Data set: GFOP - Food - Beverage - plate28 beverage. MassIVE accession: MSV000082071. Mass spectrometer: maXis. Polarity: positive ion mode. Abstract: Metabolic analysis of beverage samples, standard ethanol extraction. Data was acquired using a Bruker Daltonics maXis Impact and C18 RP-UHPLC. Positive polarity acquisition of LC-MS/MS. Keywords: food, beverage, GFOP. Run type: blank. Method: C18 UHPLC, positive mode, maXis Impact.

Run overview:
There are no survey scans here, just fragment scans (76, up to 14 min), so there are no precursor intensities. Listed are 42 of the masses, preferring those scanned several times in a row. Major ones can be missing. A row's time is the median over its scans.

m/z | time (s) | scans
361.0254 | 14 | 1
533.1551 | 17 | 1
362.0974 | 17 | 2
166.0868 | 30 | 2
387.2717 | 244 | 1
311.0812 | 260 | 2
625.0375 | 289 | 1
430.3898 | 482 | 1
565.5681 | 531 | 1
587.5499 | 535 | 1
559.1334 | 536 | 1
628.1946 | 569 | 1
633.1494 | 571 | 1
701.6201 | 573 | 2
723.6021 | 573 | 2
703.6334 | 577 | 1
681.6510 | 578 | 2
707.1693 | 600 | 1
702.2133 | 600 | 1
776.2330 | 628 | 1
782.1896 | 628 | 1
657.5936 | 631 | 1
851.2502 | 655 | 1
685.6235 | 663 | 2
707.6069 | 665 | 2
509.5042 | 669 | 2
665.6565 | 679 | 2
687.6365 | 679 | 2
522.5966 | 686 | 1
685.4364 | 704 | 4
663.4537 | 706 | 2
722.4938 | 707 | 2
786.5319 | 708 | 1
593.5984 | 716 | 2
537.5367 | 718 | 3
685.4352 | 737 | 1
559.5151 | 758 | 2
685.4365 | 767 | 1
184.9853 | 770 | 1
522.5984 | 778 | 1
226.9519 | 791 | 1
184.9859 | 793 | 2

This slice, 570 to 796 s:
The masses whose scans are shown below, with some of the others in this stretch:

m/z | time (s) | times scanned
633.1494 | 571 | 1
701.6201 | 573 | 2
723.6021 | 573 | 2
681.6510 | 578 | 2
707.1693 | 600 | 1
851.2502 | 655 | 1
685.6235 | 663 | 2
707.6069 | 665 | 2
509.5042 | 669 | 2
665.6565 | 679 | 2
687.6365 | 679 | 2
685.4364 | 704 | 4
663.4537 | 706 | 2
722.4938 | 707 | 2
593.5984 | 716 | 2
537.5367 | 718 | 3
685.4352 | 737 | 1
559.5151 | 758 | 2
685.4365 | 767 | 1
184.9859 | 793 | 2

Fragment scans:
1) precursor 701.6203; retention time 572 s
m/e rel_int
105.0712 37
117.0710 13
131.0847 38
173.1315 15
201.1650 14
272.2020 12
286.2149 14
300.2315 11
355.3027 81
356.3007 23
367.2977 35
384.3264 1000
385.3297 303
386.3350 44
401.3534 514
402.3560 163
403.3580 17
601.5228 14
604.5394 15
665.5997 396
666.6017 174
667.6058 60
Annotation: Tentative composition C44H81N2O4+.
Structure candidates for C44H80N2O4 [M+H]+, most likely first: CCCCCCC(O)CCCCCCCCCCC(=O)NCc1cccc(CNC(=O)CCCCCCCCCCC(O)CCCCCC)c1: 28% | CCCCCCC(O)CCCCCCCCCCC(=O)NCc1ccc(CNC(=O)CCCCCCCCCCC(O)CCCCCC)cc1: 17% | CCCCCCCC(O)CCCCCCCCCC(=O)NCc1cccc(CNC(=O)CCCCCCCCCC(O)CCCCCCC)c1: 3% | not listed: 52%
Annotated peaks: 355.3027: C25H39O+ | 384.3264: C26H42NO+ | 401.3534: C26H45N2O+ | 665.5997: C44H77N2O2+ loss of 2 H2O

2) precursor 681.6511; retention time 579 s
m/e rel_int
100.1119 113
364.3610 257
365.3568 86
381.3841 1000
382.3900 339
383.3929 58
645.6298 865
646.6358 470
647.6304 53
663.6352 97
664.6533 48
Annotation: [M+H]+ of C42H84N2O4; a weak lead is CCCCCCC(O)CCCCCCCCCCC(=O)NCCCCCCNC(=O)CCCCCCCCCCC(O)CCCCCC or something close to it.
Annotated peaks: 100.1119: C6H14N+ | 381.3841: C24H49N2O+ | 645.6298: C42H81N2O2+ loss of 2 H2O

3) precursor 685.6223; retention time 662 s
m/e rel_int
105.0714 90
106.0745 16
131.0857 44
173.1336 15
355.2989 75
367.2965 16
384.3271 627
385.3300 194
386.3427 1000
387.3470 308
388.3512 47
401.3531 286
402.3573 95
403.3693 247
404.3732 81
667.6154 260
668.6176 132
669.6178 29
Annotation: Tentative composition C44H81N2O3+.
Structure candidates for C44H80N2O3 [M+H]+, most likely first: CCCCCCCCCCCCCCCCCC(=O)NCc1cccc(CNC(=O)CCCCCCCCCCC(O)CCCCCC)c1: 26% | not listed: 74%
Annotated peaks: 131.0857: C10H11+ | 355.2989: C25H39O+ | 384.3271: C26H42NO+ | 386.3427: C26H44NO+ | 401.3531: C26H45N2O+ | 403.3693: C26H47N2O+ | 667.6154: C44H79N2O2+ loss of H2O

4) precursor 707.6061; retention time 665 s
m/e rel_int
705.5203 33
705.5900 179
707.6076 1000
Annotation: Tentative composition C44H84ClN2S+. This scan alone may not settle the call.

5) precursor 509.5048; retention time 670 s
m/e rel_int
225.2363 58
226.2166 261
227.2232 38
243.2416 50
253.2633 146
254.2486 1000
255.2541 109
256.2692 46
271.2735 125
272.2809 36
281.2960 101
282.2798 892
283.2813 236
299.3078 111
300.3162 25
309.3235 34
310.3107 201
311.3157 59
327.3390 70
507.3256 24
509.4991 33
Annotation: [M+H]+ of C32H64N2O2; a weak lead is N-[2-(tetradecanoylamino)ethyl]hexadecanamide, CCCCCCCCCCCCCCCC(=O)NCCNC(=O)CCCCCCCCCCCCC or something close to it.
Annotated peaks: 226.2166: C14H28NO+ | 253.2633: C16H33N2+ | 254.2486: C16H32NO+ | 271.2735: C16H35N2O+ | 281.2960: C18H37N2+ | 282.2798: C18H36NO+ | 299.3078: C18H39N2O+ | 310.3107: C20H40NO+ loss of C12H25NO | 327.3390: C20H43N2O+ loss of C12H22O | 509.4991: precursor

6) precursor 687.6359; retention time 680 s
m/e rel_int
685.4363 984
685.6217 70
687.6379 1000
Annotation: Composition C42H84N2NaO3+; not identified further. Another ion of the same compound would help confirm this.

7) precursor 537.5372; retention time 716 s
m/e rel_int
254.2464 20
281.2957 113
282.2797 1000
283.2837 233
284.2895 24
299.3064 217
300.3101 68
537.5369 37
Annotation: [M+H]+ of C34H68N2O2; a weak lead is N-[2-(hexadecanoylamino)ethyl]hexadecanamide, CCCCCCCCCCCCCCCC(=O)NCCNC(=O)CCCCCCCCCCCCCCC or something close to it.
Annotated peaks: 281.2957: C18H37N2+ | 282.2797: C18H36NO+ | 299.3064: C18H39N2O+ | 537.5369: precursor

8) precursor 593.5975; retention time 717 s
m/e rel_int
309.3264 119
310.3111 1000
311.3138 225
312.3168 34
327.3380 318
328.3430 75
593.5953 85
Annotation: [M+H]+ of C38H76N2O2; probably CCCCCCCCCCCCCCCCCC(=O)NCCNC(=O)CCCCCCCCCCCCCCCCC or a near isomer.
Annotated peaks: 309.3264: C20H41N2+ | 310.3111: C20H40NO+ | 327.3380: C20H43N2O+ | 593.5953: precursor

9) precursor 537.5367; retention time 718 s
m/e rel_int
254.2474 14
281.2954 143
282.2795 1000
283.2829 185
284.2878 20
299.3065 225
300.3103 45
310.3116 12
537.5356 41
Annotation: [M+H]+ of C34H68N2O2; a weak lead is N-[2-(hexadecanoylamino)ethyl]hexadecanamide, CCCCCCCCCCCCCCCC(=O)NCCNC(=O)CCCCCCCCCCCCCCC or something close to it.
Annotated peaks: 281.2954: C18H37N2+ | 282.2795: C18H36NO+ | 299.3065: C18H39N2O+ | 537.5356: precursor

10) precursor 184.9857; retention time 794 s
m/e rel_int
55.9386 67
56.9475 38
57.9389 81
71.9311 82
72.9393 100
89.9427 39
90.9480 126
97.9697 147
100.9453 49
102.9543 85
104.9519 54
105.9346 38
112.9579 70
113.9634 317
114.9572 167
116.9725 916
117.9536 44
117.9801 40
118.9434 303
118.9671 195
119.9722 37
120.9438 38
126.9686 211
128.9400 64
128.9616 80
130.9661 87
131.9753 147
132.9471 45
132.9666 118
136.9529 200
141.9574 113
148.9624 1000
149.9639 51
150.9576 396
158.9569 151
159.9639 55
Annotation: Reads as inorganic or metal-containing ion.

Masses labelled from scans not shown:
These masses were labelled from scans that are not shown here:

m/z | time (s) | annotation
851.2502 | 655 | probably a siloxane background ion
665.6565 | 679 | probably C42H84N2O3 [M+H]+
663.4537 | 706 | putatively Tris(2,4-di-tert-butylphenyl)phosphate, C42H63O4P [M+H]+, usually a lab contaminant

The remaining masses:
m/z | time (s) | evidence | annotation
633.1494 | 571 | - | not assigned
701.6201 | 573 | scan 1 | tentatively C44H81N2O4+
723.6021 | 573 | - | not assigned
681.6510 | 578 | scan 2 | tentatively CCCCCCC(O)CCCCCCCCCCC(=O)NCCCCCCNC(=O)CCCCCCCCCCC(O)CCCCCC or an isomer, C42H84N2O4 [M+H]+, usually a lab contaminant
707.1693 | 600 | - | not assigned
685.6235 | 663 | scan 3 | tentatively C44H81N2O3+
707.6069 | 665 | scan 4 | tentatively C44H84ClN2S+
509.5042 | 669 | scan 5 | tentatively N-[2-(tetradecanoylamino)ethyl]hexadecanamide or an isomer, C32H64N2O2 [M+H]+, usually a lab contaminant
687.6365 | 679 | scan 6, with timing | probably [M+Na]+ of the molecule that gives 665.6565 (C42H84N2O3)
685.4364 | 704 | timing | probably [M+Na]+ of the molecule that gives 663.4537 (putatively Tris(2,4-di-tert-butylphenyl)phosphate), usually a lab contaminant
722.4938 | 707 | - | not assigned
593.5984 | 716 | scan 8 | likely CCCCCCCCCCCCCCCCCC(=O)NCCNC(=O)CCCCCCCCCCCCCCCCC or an isomer, C38H76N2O2 [M+H]+, usually a lab contaminant
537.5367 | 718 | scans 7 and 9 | tentatively N-[2-(hexadecanoylamino)ethyl]hexadecanamide or an isomer, C34H68N2O2 [M+H]+, usually a lab contaminant
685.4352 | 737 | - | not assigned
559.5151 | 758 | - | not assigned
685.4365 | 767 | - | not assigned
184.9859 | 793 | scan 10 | probably an inorganic or metal-containing ion

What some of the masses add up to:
- At 679 s, 2 masses probably come from one molecule, C42H84N2O3: 665.6565 [M+H]+ and 687.6365 [M+Na]+.
- At 706 s, 2 masses probably come from one molecule, putatively Tris(2,4-di-tert-butylphenyl)phosphate (C42H63O4P), usually a lab contaminant: 663.4537 [M+H]+ and 685.4364 [M+Na]+.